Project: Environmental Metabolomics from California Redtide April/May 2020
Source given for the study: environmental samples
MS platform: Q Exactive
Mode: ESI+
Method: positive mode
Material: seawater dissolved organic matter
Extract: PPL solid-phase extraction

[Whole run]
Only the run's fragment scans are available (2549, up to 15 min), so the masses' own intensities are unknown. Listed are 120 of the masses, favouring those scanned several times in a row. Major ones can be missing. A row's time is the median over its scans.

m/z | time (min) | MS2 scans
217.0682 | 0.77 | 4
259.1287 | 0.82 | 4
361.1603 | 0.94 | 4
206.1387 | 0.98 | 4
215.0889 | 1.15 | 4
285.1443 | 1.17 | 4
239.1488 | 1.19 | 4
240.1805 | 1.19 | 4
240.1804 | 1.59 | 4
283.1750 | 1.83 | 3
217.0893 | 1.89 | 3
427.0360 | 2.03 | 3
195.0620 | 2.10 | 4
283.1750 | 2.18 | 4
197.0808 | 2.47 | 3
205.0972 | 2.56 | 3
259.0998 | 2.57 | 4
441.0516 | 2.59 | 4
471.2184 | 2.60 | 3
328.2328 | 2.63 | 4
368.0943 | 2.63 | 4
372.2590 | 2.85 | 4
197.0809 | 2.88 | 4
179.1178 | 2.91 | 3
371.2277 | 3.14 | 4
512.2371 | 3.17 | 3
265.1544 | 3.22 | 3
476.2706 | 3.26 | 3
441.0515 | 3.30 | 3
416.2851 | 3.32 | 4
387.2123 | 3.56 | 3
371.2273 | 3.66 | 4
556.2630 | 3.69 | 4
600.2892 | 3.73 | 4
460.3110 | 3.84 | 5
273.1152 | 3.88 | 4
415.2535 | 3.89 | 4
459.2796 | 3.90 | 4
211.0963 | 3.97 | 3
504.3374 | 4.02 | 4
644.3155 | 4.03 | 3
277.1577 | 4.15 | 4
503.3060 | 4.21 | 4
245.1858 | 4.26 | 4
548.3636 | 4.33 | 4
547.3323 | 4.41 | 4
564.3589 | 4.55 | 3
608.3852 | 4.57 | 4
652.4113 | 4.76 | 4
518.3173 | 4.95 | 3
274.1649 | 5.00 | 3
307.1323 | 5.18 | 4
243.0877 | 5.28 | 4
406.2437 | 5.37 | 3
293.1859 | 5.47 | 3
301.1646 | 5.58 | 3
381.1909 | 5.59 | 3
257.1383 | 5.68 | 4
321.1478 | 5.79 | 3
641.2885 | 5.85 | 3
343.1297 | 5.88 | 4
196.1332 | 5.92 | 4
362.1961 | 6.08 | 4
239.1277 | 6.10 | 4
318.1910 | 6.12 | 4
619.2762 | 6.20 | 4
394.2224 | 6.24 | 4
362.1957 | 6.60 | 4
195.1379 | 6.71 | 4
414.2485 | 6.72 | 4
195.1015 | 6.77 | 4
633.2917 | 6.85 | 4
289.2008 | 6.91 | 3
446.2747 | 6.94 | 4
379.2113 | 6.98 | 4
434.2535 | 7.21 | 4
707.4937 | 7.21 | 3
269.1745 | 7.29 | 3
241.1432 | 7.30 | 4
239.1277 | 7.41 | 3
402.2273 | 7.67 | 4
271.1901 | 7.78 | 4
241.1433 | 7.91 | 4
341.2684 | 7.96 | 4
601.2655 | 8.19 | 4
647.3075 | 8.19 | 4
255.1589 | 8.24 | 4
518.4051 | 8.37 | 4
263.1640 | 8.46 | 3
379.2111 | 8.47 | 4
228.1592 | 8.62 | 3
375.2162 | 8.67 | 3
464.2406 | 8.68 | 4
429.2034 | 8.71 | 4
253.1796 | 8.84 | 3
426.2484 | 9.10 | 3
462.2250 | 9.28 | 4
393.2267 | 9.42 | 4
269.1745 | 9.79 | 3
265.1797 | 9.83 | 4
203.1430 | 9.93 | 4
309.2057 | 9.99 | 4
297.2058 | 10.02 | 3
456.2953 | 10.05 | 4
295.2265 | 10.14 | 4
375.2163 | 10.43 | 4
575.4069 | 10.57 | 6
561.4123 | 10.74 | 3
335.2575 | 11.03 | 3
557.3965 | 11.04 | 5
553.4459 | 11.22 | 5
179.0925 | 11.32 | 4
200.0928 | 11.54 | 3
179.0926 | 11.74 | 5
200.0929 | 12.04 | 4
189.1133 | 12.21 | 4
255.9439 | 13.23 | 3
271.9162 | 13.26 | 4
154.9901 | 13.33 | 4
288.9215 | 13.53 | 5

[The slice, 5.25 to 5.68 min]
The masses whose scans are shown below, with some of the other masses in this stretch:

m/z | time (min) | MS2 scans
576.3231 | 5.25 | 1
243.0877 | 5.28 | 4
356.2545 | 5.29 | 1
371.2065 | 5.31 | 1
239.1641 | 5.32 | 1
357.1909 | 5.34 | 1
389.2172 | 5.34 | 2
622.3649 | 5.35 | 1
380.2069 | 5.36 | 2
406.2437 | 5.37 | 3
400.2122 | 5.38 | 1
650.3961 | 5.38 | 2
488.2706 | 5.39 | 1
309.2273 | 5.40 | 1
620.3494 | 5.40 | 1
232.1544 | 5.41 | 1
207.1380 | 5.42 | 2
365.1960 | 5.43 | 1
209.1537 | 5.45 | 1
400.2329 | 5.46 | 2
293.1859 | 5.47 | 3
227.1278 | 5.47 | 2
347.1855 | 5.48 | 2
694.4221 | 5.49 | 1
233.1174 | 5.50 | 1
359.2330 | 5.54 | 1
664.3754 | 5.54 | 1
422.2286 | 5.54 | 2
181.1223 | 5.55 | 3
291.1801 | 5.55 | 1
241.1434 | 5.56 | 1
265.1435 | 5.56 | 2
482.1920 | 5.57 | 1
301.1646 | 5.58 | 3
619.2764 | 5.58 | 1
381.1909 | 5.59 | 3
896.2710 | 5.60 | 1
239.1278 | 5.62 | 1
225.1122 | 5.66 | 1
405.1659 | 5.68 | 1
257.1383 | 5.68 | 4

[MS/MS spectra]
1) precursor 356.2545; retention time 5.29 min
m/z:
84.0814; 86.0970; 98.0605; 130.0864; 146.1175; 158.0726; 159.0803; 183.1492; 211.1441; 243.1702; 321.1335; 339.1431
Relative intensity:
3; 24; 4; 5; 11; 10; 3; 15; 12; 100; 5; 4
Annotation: Likely formula C18H33N3O4 ([M+H]+, ion C18H34N3O4+).
Peak assignments: 243.1702: C12H23N2O3+; 211.1441: C11H19N2O2+; 183.1492: C10H19N2O+; 158.0726: C11H10O+•; 146.1175: C7H16NO2+; 130.0864: C6H12NO2+; 86.0970: C5H12N+

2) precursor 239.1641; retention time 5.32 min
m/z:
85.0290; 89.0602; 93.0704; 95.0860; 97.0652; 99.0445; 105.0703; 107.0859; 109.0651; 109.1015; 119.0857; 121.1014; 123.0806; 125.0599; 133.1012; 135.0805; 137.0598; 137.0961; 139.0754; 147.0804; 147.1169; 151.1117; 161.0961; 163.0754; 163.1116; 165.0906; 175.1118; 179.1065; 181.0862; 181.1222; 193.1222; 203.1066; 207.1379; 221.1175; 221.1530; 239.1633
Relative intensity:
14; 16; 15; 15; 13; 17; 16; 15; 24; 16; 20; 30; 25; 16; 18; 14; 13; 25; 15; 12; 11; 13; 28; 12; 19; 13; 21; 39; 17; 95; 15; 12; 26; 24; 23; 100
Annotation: Ion formula C14H23O3+; adduct and structure open.
Peak assignments: 239.1633: C14H23O3+ (precursor); 221.1530: C14H21O2+; 207.1379: C13H19O2+; 193.1222: C12H17O2+; 181.1222: C11H17O2+; 181.0862: C10H13O3+; 179.1065: C11H15O2+; 175.1118: C12H15O+; 165.0906: C10H13O2+; 163.1116: C11H15O+; 161.0961: C11H13O+; 151.1117: C10H15O+; 147.1169: C11H15+; 139.0754: C8H11O2+; 137.0961: C9H13O+; 137.0598: C8H9O2+; 135.0805: C9H11O+; 125.0599: C7H9O2+; 119.0857: C9H11+; 109.1015: C8H13+; 109.0651: C7H9O+; 107.0859: C8H11+; 105.0703: C8H9+; 99.0445: C5H7O2+; 97.0652: C6H9O+; 95.0860: C7H11+; 93.0704: C7H9+; 85.0290: C4H5O2+

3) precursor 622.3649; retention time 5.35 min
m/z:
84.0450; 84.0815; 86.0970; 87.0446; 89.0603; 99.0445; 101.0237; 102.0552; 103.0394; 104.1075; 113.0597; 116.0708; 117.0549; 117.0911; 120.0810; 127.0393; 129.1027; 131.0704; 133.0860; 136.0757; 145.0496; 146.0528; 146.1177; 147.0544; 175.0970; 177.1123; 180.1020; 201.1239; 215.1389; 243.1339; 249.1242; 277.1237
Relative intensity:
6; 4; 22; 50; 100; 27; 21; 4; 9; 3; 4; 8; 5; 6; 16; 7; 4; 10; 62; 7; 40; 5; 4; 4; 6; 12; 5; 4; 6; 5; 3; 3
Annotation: By mass alone: 145.0496 C6H9O4+, 136.0757 C8H10NO+, 131.0704 C6H11O3+, 127.0393 C6H7O3+, 120.0810 C8H10N+, 117.0911 C6H13O2+, 116.0708 C5H10NO2+, 103.0394 C4H7O3+, 101.0237 C4H5O3+, 99.0445 C5H7O2+, 89.0603 C4H9O2+, 87.0446 C4H7O2+, 86.0970 C5H12N+, 84.0450 C4H6NO+. Commonly read as 120.0810 (phenylalanine immonium), 89.0603 (polyethylene glycol unit), 86.0970 (leucine or isoleucine immonium), though other structures fit. No confident formula. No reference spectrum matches.

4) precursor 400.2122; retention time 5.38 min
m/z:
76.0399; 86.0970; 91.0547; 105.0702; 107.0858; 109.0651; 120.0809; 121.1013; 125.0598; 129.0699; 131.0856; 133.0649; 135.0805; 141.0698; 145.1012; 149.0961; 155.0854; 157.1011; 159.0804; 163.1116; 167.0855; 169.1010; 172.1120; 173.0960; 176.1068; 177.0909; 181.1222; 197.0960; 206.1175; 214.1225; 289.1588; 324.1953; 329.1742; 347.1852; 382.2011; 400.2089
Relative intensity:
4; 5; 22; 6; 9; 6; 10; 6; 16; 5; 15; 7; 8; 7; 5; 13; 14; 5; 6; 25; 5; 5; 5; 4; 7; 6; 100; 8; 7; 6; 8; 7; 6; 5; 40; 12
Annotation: Ion formula probably C23H30NO5+.
Peak assignments: 400.2089: C23H30NO5+ (precursor); 382.2011: C23H28NO4+; 347.1852: C20H27O5+; 324.1953: C21H26NO2+; 289.1588: C21H21O+; 214.1225: C14H16NO+; 206.1175: C12H16NO2+; 197.0960: C14H13O+; 181.1222: C11H17O2+; 177.0909: C11H13O2+; 176.1068: C11H14NO+; 173.0960: C12H13O+; 172.1120: C12H14N+; 169.1010: C13H13+; 167.0855: C13H11+; 163.1116: C11H15O+; 159.0804: C11H11O+; 157.1011: C12H13+; 155.0854: C12H11+; 149.0961: C10H13O+; 145.1012: C11H13+; 141.0698: C11H9+; 135.0805: C9H11O+; 133.0649: C9H9O+; 131.0856: C10H11+; 129.0699: C10H9+; 125.0598: C7H9O2+; 120.0809: C8H10N+; 109.0651: C7H9O+; 107.0858: C8H11+; 105.0702: C8H9+; 91.0547: C7H7+; 86.0970: C5H12N+; 76.0399: C2H6NO2+

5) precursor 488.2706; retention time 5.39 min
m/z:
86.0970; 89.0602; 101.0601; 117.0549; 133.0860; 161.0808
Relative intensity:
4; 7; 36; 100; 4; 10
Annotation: Likely formula C20H38O12 ([M+NH4]+, ion C20H42NO12+). Likely class: Carboxylic acids and derivatives.
Possible structures for C20H38O12 [M+NH4]+ (probability): COC(=O)COCCOCCOCCOCCOCCOCCOCCOCC(=O)OC 0.30; O=C(O)CCOCCOCCOCCOCCOCCOCCOCCOCCC(=O)O 0.23; other 0.47
Peak assignments: 161.0808: C7H13O4+; 117.0549: C5H9O3+; 101.0601: C5H9O2+; 89.0602: C4H9O2+

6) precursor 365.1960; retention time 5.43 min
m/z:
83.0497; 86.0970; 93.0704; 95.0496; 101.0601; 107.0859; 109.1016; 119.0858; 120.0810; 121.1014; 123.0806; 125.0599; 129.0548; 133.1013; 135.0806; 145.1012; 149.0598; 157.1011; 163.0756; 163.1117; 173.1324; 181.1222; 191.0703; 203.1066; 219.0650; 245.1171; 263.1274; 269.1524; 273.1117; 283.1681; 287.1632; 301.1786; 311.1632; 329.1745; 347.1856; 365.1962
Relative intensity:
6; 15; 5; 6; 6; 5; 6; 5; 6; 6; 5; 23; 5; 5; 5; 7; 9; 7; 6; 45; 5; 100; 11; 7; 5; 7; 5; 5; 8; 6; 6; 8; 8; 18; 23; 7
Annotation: Ion C20H29O6+; neutral C20H28O6, RDBE 7; structure open.
Peak assignments: 365.1962: C20H29O6+ (precursor); 347.1856: C20H27O5+; 329.1745: C20H25O4+; 263.1274: C15H19O4+; 245.1171: C15H17O3+; 219.0650: C12H11O4+; 203.1066: C13H15O2+; 191.0703: C11H11O3+; 181.1222: C11H17O2+; 173.1324: C13H17+; 163.1117: C11H15O+; 163.0756: C10H11O2+; 157.1011: C12H13+; 149.0598: C9H9O2+; 145.1012: C11H13+; 135.0806: C9H11O+; 129.0548: C6H9O3+; 125.0599: C7H9O2+; 119.0858: C9H11+; 109.1016: C8H13+; 107.0859: C8H11+; 101.0601: C5H9O2+; 95.0496: C6H7O+; 93.0704: C7H9+; 83.0497: C5H7O+

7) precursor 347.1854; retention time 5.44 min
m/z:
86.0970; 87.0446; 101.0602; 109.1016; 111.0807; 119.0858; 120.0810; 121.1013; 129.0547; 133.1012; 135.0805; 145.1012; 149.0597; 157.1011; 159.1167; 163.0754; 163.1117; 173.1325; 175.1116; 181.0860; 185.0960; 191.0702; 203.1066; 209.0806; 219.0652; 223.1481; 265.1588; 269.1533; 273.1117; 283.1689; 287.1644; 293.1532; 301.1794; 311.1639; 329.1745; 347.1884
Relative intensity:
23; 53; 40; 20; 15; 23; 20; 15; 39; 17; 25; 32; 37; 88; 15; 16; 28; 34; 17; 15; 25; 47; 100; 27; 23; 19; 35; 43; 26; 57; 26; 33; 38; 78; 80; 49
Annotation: Level 4: C20H27O5+.
Peak assignments: 347.1884: C20H27O5+ (precursor); 329.1745: C20H25O4+; 311.1639: C20H23O3+; 301.1794: C19H25O3+; 293.1532: C20H21O2+; 287.1644: C18H23O3+; 283.1689: C19H23O2+; 273.1117: C16H17O4+; 269.1533: C18H21O2+; 265.1588: C19H21O+; 223.1481: C17H19+; 219.0652: C12H11O4+; 209.0806: C11H13O4+; 203.1066: C13H15O2+; 191.0702: C11H11O3+; 185.0960: C13H13O+; 181.0860: C10H13O3+; 175.1116: C12H15O+; 173.1325: C13H17+; 163.1117: C11H15O+; 163.0754: C10H11O2+; 159.1167: C12H15+; 157.1011: C12H13+; 149.0597: C9H9O2+; 145.1012: C11H13+; 135.0805: C9H11O+; 129.0547: C6H9O3+; 119.0858: C9H11+; 111.0807: C7H11O+; 109.1016: C8H13+; 101.0602: C5H9O2+; 87.0446: C4H7O2+

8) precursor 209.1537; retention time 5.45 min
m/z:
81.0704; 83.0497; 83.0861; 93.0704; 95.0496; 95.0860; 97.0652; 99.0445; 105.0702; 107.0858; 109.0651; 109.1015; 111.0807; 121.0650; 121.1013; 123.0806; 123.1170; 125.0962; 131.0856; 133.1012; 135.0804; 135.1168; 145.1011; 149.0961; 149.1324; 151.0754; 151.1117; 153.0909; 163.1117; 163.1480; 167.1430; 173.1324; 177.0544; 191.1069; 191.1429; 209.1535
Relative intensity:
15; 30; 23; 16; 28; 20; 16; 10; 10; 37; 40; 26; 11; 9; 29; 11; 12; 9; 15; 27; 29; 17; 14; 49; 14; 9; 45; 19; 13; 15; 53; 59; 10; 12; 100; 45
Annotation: Ion formula C13H21O2+; adduct and structure open.
Peak assignments: 209.1535: C13H21O2+ (precursor); 191.1429: C13H19O+; 173.1324: C13H17+; 167.1430: C11H19O+; 163.1480: C12H19+; 163.1117: C11H15O+; 153.0909: C9H13O2+; 151.1117: C10H15O+; 151.0754: C9H11O2+; 149.1324: C11H17+; 149.0961: C10H13O+; 145.1011: C11H13+; 135.1168: C10H15+; 135.0804: C9H11O+; 131.0856: C10H11+; 125.0962: C8H13O+; 123.1170: C9H15+; 121.0650: C8H9O+; 111.0807: C7H11O+; 109.1015: C8H13+; 109.0651: C7H9O+; 107.0858: C8H11+; 105.0702: C8H9+; 99.0445: C5H7O2+; 97.0652: C6H9O+; 95.0860: C7H11+; 95.0496: C6H7O+; 93.0704: C7H9+; 83.0861: C6H11+; 83.0497: C5H7O+; 81.0704: C6H9+

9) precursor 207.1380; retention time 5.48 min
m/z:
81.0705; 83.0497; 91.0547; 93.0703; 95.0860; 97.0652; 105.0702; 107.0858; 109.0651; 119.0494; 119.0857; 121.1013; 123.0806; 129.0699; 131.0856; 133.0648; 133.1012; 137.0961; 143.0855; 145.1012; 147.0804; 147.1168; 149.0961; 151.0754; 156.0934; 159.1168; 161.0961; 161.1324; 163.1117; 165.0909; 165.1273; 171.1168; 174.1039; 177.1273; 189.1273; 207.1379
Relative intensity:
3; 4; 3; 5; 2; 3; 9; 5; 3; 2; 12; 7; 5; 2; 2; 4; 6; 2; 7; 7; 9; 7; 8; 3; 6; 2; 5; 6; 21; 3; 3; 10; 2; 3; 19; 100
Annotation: Ion formula C13H19O2+; adduct and structure open.
Peak assignments: 207.1379: C13H19O2+ (precursor); 189.1273: C13H17O+; 177.1273: C12H17O+; 171.1168: C13H15+; 165.1273: C11H17O+; 165.0909: C10H13O2+; 163.1117: C11H15O+; 161.1324: C12H17+; 161.0961: C11H13O+; 159.1168: C12H15+; 156.0934: C12H12+•; 151.0754: C9H11O2+; 149.0961: C10H13O+; 147.1168: C11H15+; 147.0804: C10H11O+; 145.1012: C11H13+; 143.0855: C11H11+; 137.0961: C9H13O+; 133.0648: C9H9O+; 131.0856: C10H11+; 129.0699: C10H9+; 119.0857: C9H11+; 119.0494: C8H7O+; 109.0651: C7H9O+; 107.0858: C8H11+; 105.0702: C8H9+; 97.0652: C6H9O+; 95.0860: C7H11+; 93.0703: C7H9+; 91.0547: C7H7+; 83.0497: C5H7O+; 81.0705: C6H9+

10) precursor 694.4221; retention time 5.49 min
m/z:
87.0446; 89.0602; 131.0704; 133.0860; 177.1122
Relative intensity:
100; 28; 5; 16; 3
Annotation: Likely formula C30H60O16 ([M+NH4]+, ion C30H64NO16+). Likely class: Organooxygen compounds.
Possible structures for C30H60O16 [M+NH4]+ (probability): CC(=O)OCCOCCOCCOCCOCCOCCOCCOCCOCCOCCOCCOCCOCCOCCO (in silico) 0.18; other 0.82
Peak assignments: 131.0704: C6H11O3+; 89.0602: C4H9O2+; 87.0446: C4H7O2+

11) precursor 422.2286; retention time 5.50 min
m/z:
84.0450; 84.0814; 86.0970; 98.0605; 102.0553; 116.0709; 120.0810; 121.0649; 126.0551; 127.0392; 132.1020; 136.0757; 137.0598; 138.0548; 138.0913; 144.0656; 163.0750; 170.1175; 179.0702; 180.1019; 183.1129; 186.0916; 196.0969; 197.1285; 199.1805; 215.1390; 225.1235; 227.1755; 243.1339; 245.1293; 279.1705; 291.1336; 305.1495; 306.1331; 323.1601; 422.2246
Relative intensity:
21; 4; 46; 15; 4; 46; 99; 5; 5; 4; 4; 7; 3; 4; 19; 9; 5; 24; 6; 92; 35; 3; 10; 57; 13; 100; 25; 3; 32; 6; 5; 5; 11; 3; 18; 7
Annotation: Likely formula C21H31N3O6 ([M+H]+, ion C21H32N3O6+).
Peak assignments: 422.2246: C21H32N3O6+ (precursor); 323.1601: C16H23N2O5+; 305.1495: C16H21N2O4+; 291.1336: C15H19N2O4+; 279.1705: C15H23N2O3+; 245.1293: C14H17N2O2+; 243.1339: C11H19N2O4+; 225.1235: C11H17N2O3+; 215.1390: C10H19N2O3+; 199.1805: C11H23N2O+; 197.1285: C10H17N2O2+; 196.0969: C10H14NO3+; 183.1129: C9H15N2O2+; 180.1019: C10H14NO2+; 179.0702: C10H11O3+; 170.1175: C9H16NO2+; 163.0750: C10H11O2+; 144.0656: C6H10NO3+; 138.0913: C8H12NO+; 136.0757: C8H10NO+; 127.0392: C6H7O3+; 126.0551: C6H8NO2+; 121.0649: C8H9O+; 120.0810: C8H10N+; 116.0709: C5H10NO2+; 98.0605: C5H8NO+; 86.0970: C5H12N+; 84.0814: C5H10N+; 84.0450: C4H6NO+

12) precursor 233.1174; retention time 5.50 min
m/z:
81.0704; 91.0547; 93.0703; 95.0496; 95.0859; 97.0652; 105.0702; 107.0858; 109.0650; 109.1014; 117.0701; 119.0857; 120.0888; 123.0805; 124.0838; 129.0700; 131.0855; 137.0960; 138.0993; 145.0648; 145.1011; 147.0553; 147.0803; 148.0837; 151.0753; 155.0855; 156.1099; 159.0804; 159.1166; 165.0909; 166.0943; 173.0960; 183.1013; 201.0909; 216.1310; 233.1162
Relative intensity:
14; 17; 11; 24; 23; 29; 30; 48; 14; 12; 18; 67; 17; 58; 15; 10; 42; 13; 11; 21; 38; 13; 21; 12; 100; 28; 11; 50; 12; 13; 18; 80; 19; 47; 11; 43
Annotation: Ion formula C14H17O3+; adduct and structure open.
Peak assignments: 233.1162: C14H17O3+ (precursor); 201.0909: C13H13O2+; 183.1013: C10H15O3+; 173.0960: C12H13O+; 165.0909: C10H13O2+; 159.1166: C12H15+; 159.0804: C11H11O+; 155.0855: C12H11+; 151.0753: C9H11O2+; 147.0803: C10H11O+; 145.1011: C11H13+; 145.0648: C10H9O+; 137.0960: C9H13O+; 131.0855: C10H11+; 129.0700: C10H9+; 119.0857: C9H11+; 117.0701: C9H9+; 109.1014: C8H13+; 109.0650: C7H9O+; 107.0858: C8H11+; 105.0702: C8H9+; 97.0652: C6H9O+; 95.0859: C7H11+; 95.0496: C6H7O+; 93.0703: C7H9+; 91.0547: C7H7+; 81.0704: C6H9+

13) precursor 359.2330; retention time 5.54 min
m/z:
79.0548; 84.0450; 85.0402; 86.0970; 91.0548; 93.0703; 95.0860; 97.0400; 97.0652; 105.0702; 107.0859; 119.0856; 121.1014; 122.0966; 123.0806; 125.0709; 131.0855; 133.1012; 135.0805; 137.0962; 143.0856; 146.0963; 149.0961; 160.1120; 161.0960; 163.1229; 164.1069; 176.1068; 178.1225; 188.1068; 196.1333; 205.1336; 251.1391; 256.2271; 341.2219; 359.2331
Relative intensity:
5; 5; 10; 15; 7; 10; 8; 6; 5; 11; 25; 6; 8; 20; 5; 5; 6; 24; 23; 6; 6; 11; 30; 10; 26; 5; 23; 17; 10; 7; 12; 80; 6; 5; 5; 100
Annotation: Likely formula C21H30N2O3 ([M+H]+, ion C21H31N2O3+).
Peak assignments: 359.2331: C21H31N2O3+ (precursor); 341.2219: C21H29N2O2+; 251.1391: C13H19N2O3+; 205.1336: C12H17N2O+; 196.1333: C11H18NO2+; 188.1068: C12H14NO+; 178.1225: C11H16NO+; 176.1068: C11H14NO+; 164.1069: C10H14NO+; 163.1229: C10H15N2+; 161.0960: C11H13O+; 160.1120: C11H14N+; 149.0961: C10H13O+; 146.0963: C10H12N+; 143.0856: C11H11+; 137.0962: C9H13O+; 135.0805: C9H11O+; 131.0855: C10H11+; 125.0709: C6H9N2O+; 122.0966: C8H12N+; 119.0856: C9H11+; 107.0859: C8H11+; 105.0702: C8H9+; 97.0652: C6H9O+; 97.0400: C4H5N2O+; 95.0860: C7H11+; 93.0703: C7H9+; 91.0548: C7H7+; 86.0970: C5H12N+; 85.0402: C3H5N2O+; 84.0450: C4H6NO+; 79.0548: C6H7+

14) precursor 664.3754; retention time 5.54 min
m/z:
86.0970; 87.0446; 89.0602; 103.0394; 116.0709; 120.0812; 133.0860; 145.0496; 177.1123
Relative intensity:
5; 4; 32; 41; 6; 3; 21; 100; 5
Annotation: By mass alone: 145.0496 C6H9O4+, 116.0709 C5H10NO2+, 103.0394 C4H7O3+, 89.0602 C4H9O2+. Commonly read as 89.0602 (polyethylene glycol unit), though other structures fit. No confident formula. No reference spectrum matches.

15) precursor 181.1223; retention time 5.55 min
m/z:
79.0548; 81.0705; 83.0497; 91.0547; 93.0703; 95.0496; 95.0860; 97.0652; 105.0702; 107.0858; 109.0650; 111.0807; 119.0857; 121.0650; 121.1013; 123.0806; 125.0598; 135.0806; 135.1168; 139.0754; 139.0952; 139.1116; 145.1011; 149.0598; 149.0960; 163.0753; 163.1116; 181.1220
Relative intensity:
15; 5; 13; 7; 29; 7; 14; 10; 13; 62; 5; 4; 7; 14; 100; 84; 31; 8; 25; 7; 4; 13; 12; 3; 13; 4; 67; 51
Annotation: Ion formula C11H17O2+; adduct and structure open.
Peak assignments: 181.1220: C11H17O2+ (precursor); 163.1116: C11H15O+; 149.0960: C10H13O+; 145.1011: C11H13+; 139.1116: C9H15O+; 139.0754: C8H11O2+; 135.1168: C10H15+; 135.0806: C9H11O+; 125.0598: C7H9O2+; 121.0650: C8H9O+; 119.0857: C9H11+; 111.0807: C7H11O+; 109.0650: C7H9O+; 107.0858: C8H11+; 105.0702: C8H9+; 97.0652: C6H9O+; 95.0860: C7H11+; 95.0496: C6H7O+; 93.0703: C7H9+; 91.0547: C7H7+; 83.0497: C5H7O+; 81.0705: C6H9+; 79.0548: C6H7+

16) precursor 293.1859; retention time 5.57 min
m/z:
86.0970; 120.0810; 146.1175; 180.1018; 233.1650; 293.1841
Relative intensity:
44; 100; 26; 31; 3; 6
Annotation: Likely formula C16H24N2O3 ([M+H]+, ion C16H25N2O3+).
Possible structures for C16H24N2O3 [M+H]+ (probability): COC(=O)C(CC(C)C)NC(=O)C(N)Cc1ccccc1 0.46; COC(=O)C(Cc1ccccc1)NC(=O)C(N)CC(C)C 0.07; CCC(C)C(NC(=O)C(N)Cc1ccccc1)C(=O)OC (in silico) 0.03; other 0.44
Peak assignments: 293.1841: C16H25N2O3+ (precursor); 180.1018: C10H14NO2+; 146.1175: C7H16NO2+; 120.0810: C8H10N+; 86.0970: C5H12N+

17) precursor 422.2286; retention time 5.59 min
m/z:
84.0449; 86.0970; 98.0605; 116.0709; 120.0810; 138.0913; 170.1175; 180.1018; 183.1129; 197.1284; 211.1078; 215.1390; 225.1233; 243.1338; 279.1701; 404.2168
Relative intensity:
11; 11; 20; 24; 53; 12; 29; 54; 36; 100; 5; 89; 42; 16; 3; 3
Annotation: Likely formula C21H31N3O6 ([M+H]+, ion C21H32N3O6+).
Peak assignments: 243.1338: C11H19N2O4+; 225.1233: C11H17N2O3+; 215.1390: C10H19N2O3+; 211.1078: C10H15N2O3+; 197.1284: C10H17N2O2+; 183.1129: C9H15N2O2+; 180.1018: C10H14NO2+; 170.1175: C9H16NO2+; 138.0913: C8H12NO+; 120.0810: C8H10N+; 116.0709: C5H10NO2+; 98.0605: C5H8NO+; 86.0970: C5H12N+; 84.0449: C4H6NO+

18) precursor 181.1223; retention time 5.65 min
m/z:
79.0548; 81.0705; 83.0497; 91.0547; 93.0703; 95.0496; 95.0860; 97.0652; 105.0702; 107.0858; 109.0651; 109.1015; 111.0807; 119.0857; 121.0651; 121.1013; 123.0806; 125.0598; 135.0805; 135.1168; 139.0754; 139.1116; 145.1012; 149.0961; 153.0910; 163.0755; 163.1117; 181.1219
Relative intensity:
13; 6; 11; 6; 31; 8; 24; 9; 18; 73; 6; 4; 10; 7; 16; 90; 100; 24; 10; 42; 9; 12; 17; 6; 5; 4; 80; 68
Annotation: Ion formula C11H17O2+; adduct and structure open.
Peak assignments: 181.1219: C11H17O2+ (precursor); 163.1117: C11H15O+; 153.0910: C9H13O2+; 149.0961: C10H13O+; 145.1012: C11H13+; 139.1116: C9H15O+; 139.0754: C8H11O2+; 135.1168: C10H15+; 135.0805: C9H11O+; 125.0598: C7H9O2+; 121.0651: C8H9O+; 119.0857: C9H11+; 111.0807: C7H11O+; 109.0651: C7H9O+; 107.0858: C8H11+; 105.0702: C8H9+; 97.0652: C6H9O+; 95.0860: C7H11+; 95.0496: C6H7O+; 93.0703: C7H9+; 91.0547: C7H7+; 83.0497: C5H7O+; 81.0705: C6H9+; 79.0548: C6H7+

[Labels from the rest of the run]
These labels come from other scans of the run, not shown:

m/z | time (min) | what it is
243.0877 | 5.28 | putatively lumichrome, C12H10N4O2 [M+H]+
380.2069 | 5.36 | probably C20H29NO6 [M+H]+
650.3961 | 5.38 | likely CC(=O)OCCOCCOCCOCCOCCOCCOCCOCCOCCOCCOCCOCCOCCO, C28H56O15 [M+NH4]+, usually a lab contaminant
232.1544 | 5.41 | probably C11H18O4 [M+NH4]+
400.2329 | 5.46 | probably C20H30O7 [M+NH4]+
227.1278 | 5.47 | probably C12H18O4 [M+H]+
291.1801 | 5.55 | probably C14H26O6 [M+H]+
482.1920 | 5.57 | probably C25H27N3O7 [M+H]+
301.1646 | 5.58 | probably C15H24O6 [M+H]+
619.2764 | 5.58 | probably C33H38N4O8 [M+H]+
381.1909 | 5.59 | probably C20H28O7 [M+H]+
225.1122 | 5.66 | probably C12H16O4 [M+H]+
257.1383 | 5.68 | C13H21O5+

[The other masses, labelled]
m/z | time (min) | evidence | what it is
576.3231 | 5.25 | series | probably a PEG-type polymer or detergent, in a series with steps of C2H4O
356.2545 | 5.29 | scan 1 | probably C18H33N3O4 [M+H]+
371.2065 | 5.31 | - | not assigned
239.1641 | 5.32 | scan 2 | C14H23O3+
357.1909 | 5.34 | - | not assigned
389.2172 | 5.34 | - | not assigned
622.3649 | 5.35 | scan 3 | not assigned
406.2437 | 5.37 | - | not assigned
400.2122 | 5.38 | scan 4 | tentatively C23H30NO5+
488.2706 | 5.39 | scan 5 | probably C20H38O12 [M+NH4]+, in a PEG-type series, so probably a contaminant
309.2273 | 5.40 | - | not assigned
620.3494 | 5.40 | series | probably a PEG-type polymer or detergent, in a series with steps of C2H4O
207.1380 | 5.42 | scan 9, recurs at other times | C13H19O2+ (perhaps background, or a peak's tail)
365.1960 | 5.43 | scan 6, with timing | probably [M+H-H2O]+ of the molecule that gives 400.2329 (C20H30O7)
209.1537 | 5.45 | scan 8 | C13H21O2+
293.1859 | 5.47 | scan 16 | probably C16H24N2O3 [M+H]+
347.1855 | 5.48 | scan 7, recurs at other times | C20H27O5+ (perhaps background, or a peak's tail)
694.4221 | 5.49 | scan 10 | probably C30H60O16 [M+NH4]+, in a PEG-type series, so probably a contaminant
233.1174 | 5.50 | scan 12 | C14H17O3+
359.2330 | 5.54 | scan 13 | probably C21H30N2O3 [M+H]+
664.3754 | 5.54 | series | probably a PEG-type polymer or detergent, in a series with steps of C2H4O
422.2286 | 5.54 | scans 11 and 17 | probably C21H31N3O6 [M+H]+
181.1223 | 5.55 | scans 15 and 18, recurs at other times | C11H17O2+ (perhaps background, or a peak's tail)
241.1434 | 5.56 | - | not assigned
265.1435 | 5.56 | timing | probably [M+H-2H2O]+ of the molecule that gives 301.1646 (C15H24O6)
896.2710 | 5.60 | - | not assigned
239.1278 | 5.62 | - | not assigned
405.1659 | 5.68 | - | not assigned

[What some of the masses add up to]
- At 5.46 min, 2 masses probably come from one molecule, C20H30O7: 400.2329 [M+NH4]+ and 365.1960 [M+H-H2O]+.
- At 5.58 min, 2 masses probably come from one molecule, C15H24O6: 301.1646 [M+H]+ and 265.1435 [M+H-2H2O]+.